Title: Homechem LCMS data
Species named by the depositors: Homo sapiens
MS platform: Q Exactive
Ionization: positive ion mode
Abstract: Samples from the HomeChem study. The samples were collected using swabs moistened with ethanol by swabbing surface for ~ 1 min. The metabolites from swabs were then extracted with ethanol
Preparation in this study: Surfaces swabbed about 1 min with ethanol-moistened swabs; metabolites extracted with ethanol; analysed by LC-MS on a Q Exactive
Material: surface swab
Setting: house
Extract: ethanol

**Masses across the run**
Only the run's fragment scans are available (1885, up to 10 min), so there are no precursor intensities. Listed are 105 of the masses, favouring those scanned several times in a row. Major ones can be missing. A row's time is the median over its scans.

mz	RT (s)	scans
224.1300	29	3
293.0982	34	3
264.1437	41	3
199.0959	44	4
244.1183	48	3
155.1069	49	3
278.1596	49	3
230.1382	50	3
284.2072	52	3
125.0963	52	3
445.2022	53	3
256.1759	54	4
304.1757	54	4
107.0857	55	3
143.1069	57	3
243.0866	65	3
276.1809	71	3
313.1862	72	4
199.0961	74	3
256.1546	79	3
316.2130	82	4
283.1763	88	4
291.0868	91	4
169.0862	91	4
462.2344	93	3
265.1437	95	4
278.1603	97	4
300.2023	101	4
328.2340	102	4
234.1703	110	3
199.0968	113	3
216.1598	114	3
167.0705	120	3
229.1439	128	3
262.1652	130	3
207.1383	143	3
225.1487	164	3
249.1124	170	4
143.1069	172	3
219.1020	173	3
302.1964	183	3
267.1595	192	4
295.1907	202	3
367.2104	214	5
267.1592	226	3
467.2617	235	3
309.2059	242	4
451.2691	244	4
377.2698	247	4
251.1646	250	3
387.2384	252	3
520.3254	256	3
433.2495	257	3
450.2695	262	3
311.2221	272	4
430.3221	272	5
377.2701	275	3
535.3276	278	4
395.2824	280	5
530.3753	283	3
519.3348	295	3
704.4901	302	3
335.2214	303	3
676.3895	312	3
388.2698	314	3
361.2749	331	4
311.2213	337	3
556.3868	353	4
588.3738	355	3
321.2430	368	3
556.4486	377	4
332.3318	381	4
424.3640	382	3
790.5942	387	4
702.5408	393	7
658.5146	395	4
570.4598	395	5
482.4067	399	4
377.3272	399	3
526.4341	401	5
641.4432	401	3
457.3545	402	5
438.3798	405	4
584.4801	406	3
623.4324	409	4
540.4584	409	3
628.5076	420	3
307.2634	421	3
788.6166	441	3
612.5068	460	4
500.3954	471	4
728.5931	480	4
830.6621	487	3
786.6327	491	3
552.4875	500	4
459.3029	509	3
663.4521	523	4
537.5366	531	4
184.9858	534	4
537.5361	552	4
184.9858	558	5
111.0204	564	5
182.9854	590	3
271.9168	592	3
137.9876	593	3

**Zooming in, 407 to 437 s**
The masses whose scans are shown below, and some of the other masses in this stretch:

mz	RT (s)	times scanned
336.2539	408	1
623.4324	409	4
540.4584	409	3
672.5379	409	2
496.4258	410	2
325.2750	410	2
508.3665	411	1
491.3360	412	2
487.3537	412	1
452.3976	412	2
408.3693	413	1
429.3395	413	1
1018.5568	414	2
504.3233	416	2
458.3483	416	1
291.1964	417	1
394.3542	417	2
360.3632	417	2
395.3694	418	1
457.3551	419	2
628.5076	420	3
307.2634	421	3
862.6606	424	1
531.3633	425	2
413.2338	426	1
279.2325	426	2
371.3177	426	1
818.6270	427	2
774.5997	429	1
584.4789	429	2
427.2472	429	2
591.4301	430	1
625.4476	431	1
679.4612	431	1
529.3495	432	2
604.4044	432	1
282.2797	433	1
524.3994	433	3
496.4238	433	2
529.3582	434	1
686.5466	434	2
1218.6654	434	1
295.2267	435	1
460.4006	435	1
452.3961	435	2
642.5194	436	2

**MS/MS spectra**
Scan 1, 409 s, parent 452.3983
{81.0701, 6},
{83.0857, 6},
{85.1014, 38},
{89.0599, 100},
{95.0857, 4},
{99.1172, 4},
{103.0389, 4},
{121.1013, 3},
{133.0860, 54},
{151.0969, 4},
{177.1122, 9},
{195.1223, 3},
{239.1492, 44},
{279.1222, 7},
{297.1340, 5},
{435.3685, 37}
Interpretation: Small ions: 133.0860 C6H13O3+, 89.0599 C4H9O2+, 85.1014 C6H13+, 83.0857 C6H11+, 81.0701 C6H9+.

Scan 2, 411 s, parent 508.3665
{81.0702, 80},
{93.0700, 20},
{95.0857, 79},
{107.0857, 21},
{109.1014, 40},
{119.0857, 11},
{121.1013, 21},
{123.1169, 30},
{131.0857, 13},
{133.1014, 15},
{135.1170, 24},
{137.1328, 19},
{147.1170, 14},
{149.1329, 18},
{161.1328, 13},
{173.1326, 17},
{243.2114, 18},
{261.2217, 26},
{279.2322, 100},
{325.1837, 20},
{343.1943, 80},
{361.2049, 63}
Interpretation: Ion C26H54NO6S+, likely [M+NH4]+ of C26H50O6S; structure open.
Peak assignments: 81.0702: C6H9+; 93.0700: C7H9+; 95.0857: C7H11+; 107.0857: C8H11+; 109.1014: C8H13+; 119.0857: C9H11+; 121.1013: C9H13+; 123.1169: C9H15+; 131.0857: C10H11+; 133.1014: C10H13+; 135.1170: C10H15+; 137.1328: C10H17+; 147.1170: C11H15+; 149.1329: C11H17+; 161.1328: C12H17+; 173.1326: C13H17+; 243.2114: C18H27+; 261.2217: C18H29O+; 279.2322: C18H31O2+

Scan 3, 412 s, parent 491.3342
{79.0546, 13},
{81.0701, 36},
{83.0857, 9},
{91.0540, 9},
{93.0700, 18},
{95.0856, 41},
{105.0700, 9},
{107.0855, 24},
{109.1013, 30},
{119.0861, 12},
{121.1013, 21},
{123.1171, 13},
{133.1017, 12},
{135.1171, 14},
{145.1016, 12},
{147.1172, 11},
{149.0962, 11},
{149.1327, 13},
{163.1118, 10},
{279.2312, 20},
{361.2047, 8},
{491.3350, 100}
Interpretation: Tentative formulas, best first: C24H47N2O8+, score 0.20; C25H51N2O3S2+, score 0.16. Small ions: 163.1118 C11H15O+, 149.1327 C11H17+, 149.0962 C10H13O+, 147.1172 C11H15+, 145.1016 C11H13+, 135.1171 C10H15+, 133.1017 C10H13+, 123.1171 C9H15+, 121.1013 C9H13+, 119.0861 C9H11+, 109.1013 C8H13+, 107.0855 C8H11+, 105.0700 C8H9+, 95.0856 C7H11+, 93.0700 C7H9+, 91.0540 C7H7+, 83.0857 C6H11+, 81.0701 C6H9+, 79.0546 C6H7+.

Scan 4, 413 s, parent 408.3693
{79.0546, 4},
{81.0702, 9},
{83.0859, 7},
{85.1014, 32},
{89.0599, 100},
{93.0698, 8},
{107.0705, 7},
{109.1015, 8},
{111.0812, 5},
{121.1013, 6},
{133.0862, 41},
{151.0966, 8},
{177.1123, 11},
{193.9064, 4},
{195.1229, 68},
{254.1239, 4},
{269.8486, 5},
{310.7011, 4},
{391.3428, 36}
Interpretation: [M+NH4]+ of C22H46O5; a weak lead is 2-[2-[2-(2-tetradecoxyethoxy)ethoxy]ethoxy]ethanol, CCCCCCCCCCCCCCOCCOCCOCCOCCO or something close to it.
Peak assignments: 81.0702: C6H9+; 83.0859: C6H11+; 85.1014: C6H13+; 93.0698: C7H9+; 107.0705: C4H11O3+; 109.1015: C8H13+; 111.0812: C7H11O+; 121.1013: C9H13+; 151.0966: C6H15O4+; 195.1229: C8H19O5+; 391.3428: C22H47O5+

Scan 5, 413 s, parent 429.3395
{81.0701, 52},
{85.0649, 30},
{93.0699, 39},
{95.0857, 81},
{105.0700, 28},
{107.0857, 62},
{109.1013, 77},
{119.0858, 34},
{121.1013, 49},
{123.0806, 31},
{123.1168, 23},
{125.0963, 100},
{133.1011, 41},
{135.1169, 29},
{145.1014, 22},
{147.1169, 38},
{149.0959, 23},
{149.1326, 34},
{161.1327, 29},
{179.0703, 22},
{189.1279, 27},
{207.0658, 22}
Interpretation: Tentative formulas, best first: C25H49O3S+, score 0.44. Small ions: 161.1327 C12H17+, 149.1326 C11H17+, 147.1169 C11H15+, 145.1014 C11H13+, 135.1169 C10H15+, 133.1011 C10H13+, 125.0963 C8H13O+, 123.1168 C9H15+, 123.0806 C8H11O+, 121.1013 C9H13+, 119.0858 C9H11+, 109.1013 C8H13+, 107.0857 C8H11+, 105.0700 C8H9+, 95.0857 C7H11+, 93.0699 C7H9+, 85.0649 C5H9O+, 81.0701 C6H9+.

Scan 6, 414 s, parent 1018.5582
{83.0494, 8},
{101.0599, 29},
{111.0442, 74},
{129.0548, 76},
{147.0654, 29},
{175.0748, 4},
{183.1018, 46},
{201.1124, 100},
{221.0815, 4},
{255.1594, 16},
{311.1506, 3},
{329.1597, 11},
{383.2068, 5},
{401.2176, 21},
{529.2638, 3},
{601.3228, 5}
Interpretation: Ion C50H84NO20+, likely [M+NH4]+ of C50H80O20; structure open.
Peak assignments: 83.0494: C5H7O+; 101.0599: C5H9O2+; 111.0442: C6H7O2+; 129.0548: C6H9O3+; 147.0654: C6H11O4+; 183.1018: C10H15O3+; 201.1124: C10H17O4+; 221.0815: C12H13O4+; 255.1594: C14H23O4+; 329.1597: C16H25O7+; 383.2068: C20H31O7+; 401.2176: C20H33O8+; 601.3228: C30H49O12+
Possible structures for C50H80O20 [M+NH4]+ (probability): O=C1CCCCC(=O)OCCCCOC(=O)CCCCC(=O)OCCCCOC(=O)CCCCC(=O)OCCCCOC(=O)CCCCC(=O)OCCCCOC(=O)CCCCC(=O)OCCCCO1, p=25%; something else, p=75%

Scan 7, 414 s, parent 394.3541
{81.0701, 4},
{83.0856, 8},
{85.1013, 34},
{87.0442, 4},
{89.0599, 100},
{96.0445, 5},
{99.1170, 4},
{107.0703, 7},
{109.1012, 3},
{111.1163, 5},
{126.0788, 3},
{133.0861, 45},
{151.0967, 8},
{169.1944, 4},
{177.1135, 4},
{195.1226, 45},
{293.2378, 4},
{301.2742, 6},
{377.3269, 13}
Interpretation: Ion C21H48NO5+, likely [M+NH4]+ of C21H44O5; structure open. Class: Organooxygen compounds.
Peak assignments: 81.0701: C6H9+; 83.0856: C6H11+; 85.1013: C6H13+; 99.1170: C7H15+; 107.0703: C4H11O3+; 111.1163: C8H15+; 151.0967: C6H15O4+; 195.1226: C8H19O5+; 301.2742: C18H37O3+; 377.3269: C21H45O5+
Possible structures for C21H44O5 [M+NH4]+ (probability): 2-[2-[2-(2-tridecoxyethoxy)ethoxy]ethoxy]ethanol, CCCCCCCCCCCCCOCCOCCOCCOCCO, p=39%; 2-[2-[2-[2-(11-methyldodecoxy)ethoxy]ethoxy]ethoxy]ethanol, CC(C)CCCCCCCCCCOCCOCCOCCOCCO, p=11%; CCCCCCCCCC(C)CCOCCOCCOCCOCCO (in silico), p=3%; something else, p=47%

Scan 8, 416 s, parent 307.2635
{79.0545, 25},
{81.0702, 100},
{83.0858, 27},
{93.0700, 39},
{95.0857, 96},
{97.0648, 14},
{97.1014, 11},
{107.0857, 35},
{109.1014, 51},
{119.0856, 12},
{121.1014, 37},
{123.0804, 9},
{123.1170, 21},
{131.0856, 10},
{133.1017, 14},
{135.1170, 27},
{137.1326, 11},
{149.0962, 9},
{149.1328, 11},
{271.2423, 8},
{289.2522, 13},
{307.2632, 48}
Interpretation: Ion formula C20H35O2+; adduct and structure open. Class: Fatty Acyls.
Peak assignments: 79.0545: C6H7+; 81.0702: C6H9+; 83.0858: C6H11+; 93.0700: C7H9+; 95.0857: C7H11+; 97.0648: C6H9O+; 97.1014: C7H13+; 107.0857: C8H11+; 109.1014: C8H13+; 119.0856: C9H11+; 121.1014: C9H13+; 123.0804: C8H11O+; 123.1170: C9H15+; 131.0856: C10H11+; 133.1017: C10H13+; 135.1170: C10H15+; 137.1326: C10H17+; 149.0962: C10H13O+; 149.1328: C11H17+; 271.2423: C20H31+; 289.2522: C20H33O+; 307.2632: precursor

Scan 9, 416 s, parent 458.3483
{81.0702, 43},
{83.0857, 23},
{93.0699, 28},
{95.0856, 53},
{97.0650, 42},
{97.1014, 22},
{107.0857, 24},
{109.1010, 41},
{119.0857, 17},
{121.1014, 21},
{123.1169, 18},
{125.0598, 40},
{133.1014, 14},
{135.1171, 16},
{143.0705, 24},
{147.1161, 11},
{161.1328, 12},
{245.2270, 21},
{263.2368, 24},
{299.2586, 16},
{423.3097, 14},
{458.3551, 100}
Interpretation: Tentative formulas, best first: C25H48NO6+, score 0.88. If C25H48NO6+: fragment formulas: 423.3097 C25H43O5+, 299.2586 C18H35O3+, 263.2368 C18H31O+, 245.2270 C18H29+, 161.1328 C12H17+, 147.1161 C11H15+, 143.0705 C7H11O3+, 135.1171 C10H15+, 133.1014 C10H13+, 125.0598 C7H9O2+, 123.1169 C9H15+, 121.1014 C9H13+, 119.0857 C9H11+, 109.1010 C8H13+, 107.0857 C8H11+, 97.1014 C7H13+, 97.0650 C6H9O+, 95.0856 C7H11+, 93.0699 C7H9+, 83.0857 C6H11+, 81.0702 C6H9+.

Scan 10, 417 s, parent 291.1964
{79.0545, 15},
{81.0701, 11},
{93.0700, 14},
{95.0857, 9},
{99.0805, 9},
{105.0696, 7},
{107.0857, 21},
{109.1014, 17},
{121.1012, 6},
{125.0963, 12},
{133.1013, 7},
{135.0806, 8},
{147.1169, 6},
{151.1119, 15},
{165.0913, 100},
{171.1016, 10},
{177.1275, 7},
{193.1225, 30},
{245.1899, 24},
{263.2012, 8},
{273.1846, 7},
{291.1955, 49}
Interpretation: Ion formula C18H27O3+; adduct and structure open.
Peak assignments: 79.0545: C6H7+; 81.0701: C6H9+; 93.0700: C7H9+; 95.0857: C7H11+; 99.0805: C6H11O+; 105.0696: C8H9+; 107.0857: C8H11+; 109.1014: C8H13+; 121.1012: C9H13+; 125.0963: C8H13O+; 133.1013: C10H13+; 135.0806: C9H11O+; 147.1169: C11H15+; 151.1119: C10H15O+; 165.0913: C10H13O2+; 171.1016: C9H15O3+; 177.1275: C12H17O+; 193.1225: C12H17O2+; 245.1899: C17H25O+; 263.2012: C17H27O2+; 273.1846: C18H25O2+; 291.1955: precursor

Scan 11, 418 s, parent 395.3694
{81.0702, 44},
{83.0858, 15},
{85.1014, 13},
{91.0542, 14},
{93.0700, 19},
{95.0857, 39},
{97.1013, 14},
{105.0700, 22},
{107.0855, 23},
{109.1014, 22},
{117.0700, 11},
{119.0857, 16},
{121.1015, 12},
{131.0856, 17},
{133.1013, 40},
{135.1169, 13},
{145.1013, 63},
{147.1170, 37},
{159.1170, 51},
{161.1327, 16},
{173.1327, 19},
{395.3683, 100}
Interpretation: Best ion formula, uncertain: C29H47+. Class: Steroids and steroid derivatives.
Peak assignments: 81.0702: C6H9+; 83.0858: C6H11+; 85.1014: C6H13+; 91.0542: C7H7+; 93.0700: C7H9+; 95.0857: C7H11+; 97.1013: C7H13+; 105.0700: C8H9+; 107.0855: C8H11+; 109.1014: C8H13+; 117.0700: C9H9+; 119.0857: C9H11+; 121.1015: C9H13+; 131.0856: C10H11+; 133.1013: C10H13+; 135.1169: C10H15+; 145.1013: C11H13+; 147.1170: C11H15+; 159.1170: C12H15+; 161.1327: C12H17+; 173.1327: C13H17+; 395.3683: precursor
Possible structures (probability): Ikshusterol, CCC(CCC(C)C1CCC2C3C(O)C=C4CC(O)CCC4(C)C3CCC12C)C(C)C as [M+H-2H2O]+, p=19%; Stigmast-4-ene-3,6-diol, CCC(CCC(C)C1CCC2C3CC(O)C4=CC(O)CCC4(C)C3CCC12C)C(C)C as [M+H-2H2O]+, p=4%; CCC(CCC(C)C1CCC2C3C=CC4=CC=CCC4(C)C3CCC12C)C(C)C as [M+H]+, p=4%; something else, p=73%

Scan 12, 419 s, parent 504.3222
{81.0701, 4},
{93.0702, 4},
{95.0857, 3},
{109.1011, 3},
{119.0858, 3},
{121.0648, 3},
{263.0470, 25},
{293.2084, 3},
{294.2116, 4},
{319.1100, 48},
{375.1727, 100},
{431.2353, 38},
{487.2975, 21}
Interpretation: [M+NH4]+ of C29H43O4P; best candidate, uncertain: CC(C)(C)c1cc2c(c(C(C)(C)C)c1)OP(=O)(O)Oc1c(cc(C(C)(C)C)cc1C(C)(C)C)C2.
Peak assignments: 263.0470: C13H12O4P+; 319.1100: C17H20O4P+; 375.1727: C21H28O4P+; 431.2353: C25H36O4P+; 487.2975: C29H44O4P+
Possible structures for C29H43O4P [M+NH4]+ (probability): CC(C)(C)c1cc2c(c(C(C)(C)C)c1)OP(=O)(O)Oc1c(cc(C(C)(C)C)cc1C(C)(C)C)C2, p=62%; something else, p=38%

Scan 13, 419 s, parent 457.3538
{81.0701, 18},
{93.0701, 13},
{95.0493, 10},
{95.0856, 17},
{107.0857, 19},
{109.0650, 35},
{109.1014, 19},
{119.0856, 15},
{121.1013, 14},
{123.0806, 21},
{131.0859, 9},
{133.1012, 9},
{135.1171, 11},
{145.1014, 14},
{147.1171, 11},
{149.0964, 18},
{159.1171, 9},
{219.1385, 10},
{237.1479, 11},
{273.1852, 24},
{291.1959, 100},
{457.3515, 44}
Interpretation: Tentative formulas, best first: C26H49O6+, score 0.41. Small ions: 159.1171 C12H15+, 149.0964 C10H13O+, 147.1171 C11H15+, 145.1014 C11H13+, 135.1171 C10H15+, 133.1012 C10H13+, 131.0859 C10H11+, 123.0806 C8H11O+, 121.1013 C9H13+, 119.0856 C9H11+, 109.1014 C8H13+, 109.0650 C7H9O+, 107.0857 C8H11+, 95.0856 C7H11+, 95.0493 C6H7O+, 93.0701 C7H9+, 81.0701 C6H9+.

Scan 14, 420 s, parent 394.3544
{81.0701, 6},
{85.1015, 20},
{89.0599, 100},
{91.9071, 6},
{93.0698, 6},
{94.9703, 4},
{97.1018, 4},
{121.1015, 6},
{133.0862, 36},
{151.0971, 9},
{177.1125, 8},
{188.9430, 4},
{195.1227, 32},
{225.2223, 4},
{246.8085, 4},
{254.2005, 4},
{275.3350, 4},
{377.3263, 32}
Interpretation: Ion C21H48NO5+, likely [M+NH4]+ of C21H44O5; structure open. Class: Organooxygen compounds.
Peak assignments: 81.0701: C6H9+; 85.1015: C6H13+; 93.0698: C7H9+; 97.1018: C7H13+; 121.1015: C9H13+; 151.0971: C6H15O4+; 195.1227: C8H19O5+; 377.3263: C21H45O5+
Possible structures for C21H44O5 [M+NH4]+ (probability): 2-[2-[2-(2-tridecoxyethoxy)ethoxy]ethoxy]ethanol, CCCCCCCCCCCCCOCCOCCOCCOCCO, p=13%; 2-[2-[2-(2-tridecan-7-yloxyethoxy)ethoxy]ethoxy]ethanol, CCCCCCC(CCCCCC)OCCOCCOCCOCCO, p=6%; CCCCCCCCCCCC(C)OCCOCCOCCOCCO (in silico), p=4%; something else, p=77%

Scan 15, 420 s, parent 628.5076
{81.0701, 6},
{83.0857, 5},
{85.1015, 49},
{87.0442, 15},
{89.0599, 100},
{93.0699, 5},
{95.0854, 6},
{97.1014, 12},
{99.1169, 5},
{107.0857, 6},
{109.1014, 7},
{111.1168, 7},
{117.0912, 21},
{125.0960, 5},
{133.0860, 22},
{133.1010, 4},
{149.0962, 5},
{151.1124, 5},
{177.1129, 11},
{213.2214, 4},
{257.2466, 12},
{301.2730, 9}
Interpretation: Small ions: 133.0860 C6H13O3+, 117.0912 C6H13O2+, 111.1168 C8H15+, 109.1014 C8H13+, 107.0857 C8H11+, 99.1169 C7H15+, 97.1014 C7H13+, 95.0854 C7H11+, 93.0699 C7H9+, 89.0599 C4H9O2+, 87.0442 C4H7O2+, 85.1015 C6H13+, 83.0857 C6H11+, 81.0701 C6H9+.

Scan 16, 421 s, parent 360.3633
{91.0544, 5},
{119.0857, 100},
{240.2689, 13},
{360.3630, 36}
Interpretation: Ion formula C25H46N+; adduct and structure open.
Peak assignments: 91.0544: C7H7+; 119.0857: C9H11+; 240.2689: C16H34N+; 360.3630: precursor

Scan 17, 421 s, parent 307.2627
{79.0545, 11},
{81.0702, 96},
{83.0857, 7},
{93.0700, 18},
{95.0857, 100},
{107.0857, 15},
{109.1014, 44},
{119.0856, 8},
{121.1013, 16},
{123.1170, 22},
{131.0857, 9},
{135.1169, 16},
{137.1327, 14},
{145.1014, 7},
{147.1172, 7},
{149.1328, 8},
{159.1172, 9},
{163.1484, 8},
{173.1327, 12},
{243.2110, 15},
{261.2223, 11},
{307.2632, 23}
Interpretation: Ion C20H35O2+, likely [M+H]+ of C20H34O2; structure open.
Peak assignments: 79.0545: C6H7+; 81.0702: C6H9+; 83.0857: C6H11+; 93.0700: C7H9+; 95.0857: C7H11+; 107.0857: C8H11+; 109.1014: C8H13+; 119.0856: C9H11+; 121.1013: C9H13+; 123.1170: C9H15+; 131.0857: C10H11+; 135.1169: C10H15+; 137.1327: C10H17+; 145.1014: C11H13+; 147.1172: C11H15+; 149.1328: C11H17+; 159.1172: C12H15+; 163.1484: C12H19+; 243.2110: C18H27+; 261.2223: C18H29O+; 307.2632: precursor

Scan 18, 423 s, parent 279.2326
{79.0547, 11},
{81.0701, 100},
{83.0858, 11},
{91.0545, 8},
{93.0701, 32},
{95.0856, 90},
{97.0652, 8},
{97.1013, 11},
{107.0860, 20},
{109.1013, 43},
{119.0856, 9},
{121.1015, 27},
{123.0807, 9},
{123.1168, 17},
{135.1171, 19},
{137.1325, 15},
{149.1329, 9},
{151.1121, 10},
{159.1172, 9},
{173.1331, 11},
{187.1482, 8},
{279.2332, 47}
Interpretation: Ion formula C18H31O2+; adduct and structure open.
Peak assignments: 79.0547: C6H7+; 81.0701: C6H9+; 83.0858: C6H11+; 91.0545: C7H7+; 93.0701: C7H9+; 95.0856: C7H11+; 97.0652: C6H9O+; 97.1013: C7H13+; 107.0860: C8H11+; 109.1013: C8H13+; 119.0856: C9H11+; 121.1015: C9H13+; 123.0807: C8H11O+; 123.1168: C9H15+; 135.1171: C10H15+; 137.1325: C10H17+; 149.1329: C11H17+; 151.1121: C10H15O+; 279.2332: precursor

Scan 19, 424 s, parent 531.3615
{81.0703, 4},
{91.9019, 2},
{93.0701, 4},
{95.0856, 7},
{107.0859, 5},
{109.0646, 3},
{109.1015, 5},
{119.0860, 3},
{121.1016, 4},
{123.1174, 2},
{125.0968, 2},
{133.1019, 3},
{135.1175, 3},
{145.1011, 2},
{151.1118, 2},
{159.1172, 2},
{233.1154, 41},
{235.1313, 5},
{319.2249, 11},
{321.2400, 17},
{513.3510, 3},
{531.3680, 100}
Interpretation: Small ions: 159.1172 C12H15+, 151.1118 C10H15O+, 145.1011 C11H13+, 135.1175 C10H15+, 133.1019 C10H13+, 125.0968 C8H13O+, 123.1174 C9H15+, 121.1016 C9H13+, 119.0860 C9H11+, 109.1015 C8H13+, 109.0646 C7H9O+, 107.0859 C8H11+, 95.0856 C7H11+, 93.0701 C7H9+, 81.0703 C6H9+.

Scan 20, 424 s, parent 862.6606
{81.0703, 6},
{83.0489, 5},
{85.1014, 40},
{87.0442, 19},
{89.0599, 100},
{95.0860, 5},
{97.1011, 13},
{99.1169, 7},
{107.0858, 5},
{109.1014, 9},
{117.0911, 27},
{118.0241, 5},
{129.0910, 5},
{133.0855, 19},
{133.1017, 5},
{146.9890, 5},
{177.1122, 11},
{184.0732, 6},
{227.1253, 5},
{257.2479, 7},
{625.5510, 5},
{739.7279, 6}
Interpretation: Small ions: 117.0911 C6H13O2+, 109.1014 C8H13+, 107.0858 C8H11+, 99.1169 C7H15+, 97.1011 C7H13+, 89.0599 C4H9O2+, 87.0442 C4H7O2+, 85.1014 C6H13+, 81.0703 C6H9+.

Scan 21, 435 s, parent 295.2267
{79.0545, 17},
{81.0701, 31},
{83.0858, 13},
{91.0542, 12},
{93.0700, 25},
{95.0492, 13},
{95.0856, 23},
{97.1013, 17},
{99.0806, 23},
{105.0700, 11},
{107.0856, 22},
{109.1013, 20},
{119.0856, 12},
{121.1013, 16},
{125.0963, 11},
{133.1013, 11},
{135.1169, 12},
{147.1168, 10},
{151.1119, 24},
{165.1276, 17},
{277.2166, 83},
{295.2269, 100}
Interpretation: Ion formula C18H31O3+; adduct and structure open.
Peak assignments: 79.0545: C6H7+; 81.0701: C6H9+; 83.0858: C6H11+; 91.0542: C7H7+; 93.0700: C7H9+; 95.0492: C6H7O+; 95.0856: C7H11+; 97.1013: C7H13+; 99.0806: C6H11O+; 105.0700: C8H9+; 107.0856: C8H11+; 109.1013: C8H13+; 119.0856: C9H11+; 121.1013: C9H13+; 125.0963: C8H13O+; 133.1013: C10H13+; 135.1169: C10H15+; 147.1168: C11H15+; 151.1119: C10H15O+; 165.1276: C11H17O+; 277.2166: C18H29O2+; 295.2269: precursor

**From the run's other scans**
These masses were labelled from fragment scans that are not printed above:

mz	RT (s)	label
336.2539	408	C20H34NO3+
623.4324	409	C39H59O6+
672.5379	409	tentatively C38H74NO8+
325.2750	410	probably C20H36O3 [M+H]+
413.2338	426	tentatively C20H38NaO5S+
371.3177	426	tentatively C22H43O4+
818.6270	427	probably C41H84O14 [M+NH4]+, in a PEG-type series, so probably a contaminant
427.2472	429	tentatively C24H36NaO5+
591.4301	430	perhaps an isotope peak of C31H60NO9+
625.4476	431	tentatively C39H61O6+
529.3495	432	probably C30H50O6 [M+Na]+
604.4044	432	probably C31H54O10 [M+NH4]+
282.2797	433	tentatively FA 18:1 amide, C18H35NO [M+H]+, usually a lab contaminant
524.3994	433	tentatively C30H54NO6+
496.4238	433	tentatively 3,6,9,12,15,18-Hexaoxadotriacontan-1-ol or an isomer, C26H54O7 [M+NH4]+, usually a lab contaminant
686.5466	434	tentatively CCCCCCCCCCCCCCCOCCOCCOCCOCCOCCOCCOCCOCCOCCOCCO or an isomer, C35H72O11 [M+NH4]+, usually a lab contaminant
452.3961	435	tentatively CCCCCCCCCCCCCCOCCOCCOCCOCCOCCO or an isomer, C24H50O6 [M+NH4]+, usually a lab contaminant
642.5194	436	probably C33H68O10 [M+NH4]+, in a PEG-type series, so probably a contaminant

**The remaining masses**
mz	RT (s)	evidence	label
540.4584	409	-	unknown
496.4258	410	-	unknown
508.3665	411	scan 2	probably C26H50O6S [M+NH4]+
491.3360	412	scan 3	unknown
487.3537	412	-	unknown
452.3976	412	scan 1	unknown
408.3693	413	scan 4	tentatively 2-[2-[2-(2-tetradecoxyethoxy)ethoxy]ethoxy]ethanol or an isomer, C22H46O5 [M+NH4]+, usually a lab contaminant
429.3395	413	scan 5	unknown
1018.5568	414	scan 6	probably C50H80O20 [M+NH4]+
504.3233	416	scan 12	tentatively CC(C)(C)c1cc2c(c(C(C)(C)C)c1)OP(=O)(O)Oc1c(cc(C(C)(C)C)cc1C(C)(C)C)C2, C29H43O4P [M+NH4]+, usually a lab contaminant
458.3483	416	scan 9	unknown
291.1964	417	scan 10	C18H27O3+
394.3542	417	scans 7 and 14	probably C21H44O5 [M+NH4]+, in a PEG-type series, so probably a contaminant
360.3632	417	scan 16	C25H46N+
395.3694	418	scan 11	tentatively C29H47+
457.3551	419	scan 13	unknown
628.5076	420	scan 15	unknown
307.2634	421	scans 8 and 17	probably C20H34O2 [M+H]+
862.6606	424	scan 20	unknown
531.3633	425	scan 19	unknown
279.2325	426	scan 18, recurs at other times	C18H31O2+ (perhaps background, or a peak's tail)
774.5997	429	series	probably a PEG-type polymer or detergent, in a series with steps of C2H4O
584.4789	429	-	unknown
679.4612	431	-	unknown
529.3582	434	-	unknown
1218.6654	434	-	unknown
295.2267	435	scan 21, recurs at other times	C18H31O3+ (perhaps background, or a peak's tail)
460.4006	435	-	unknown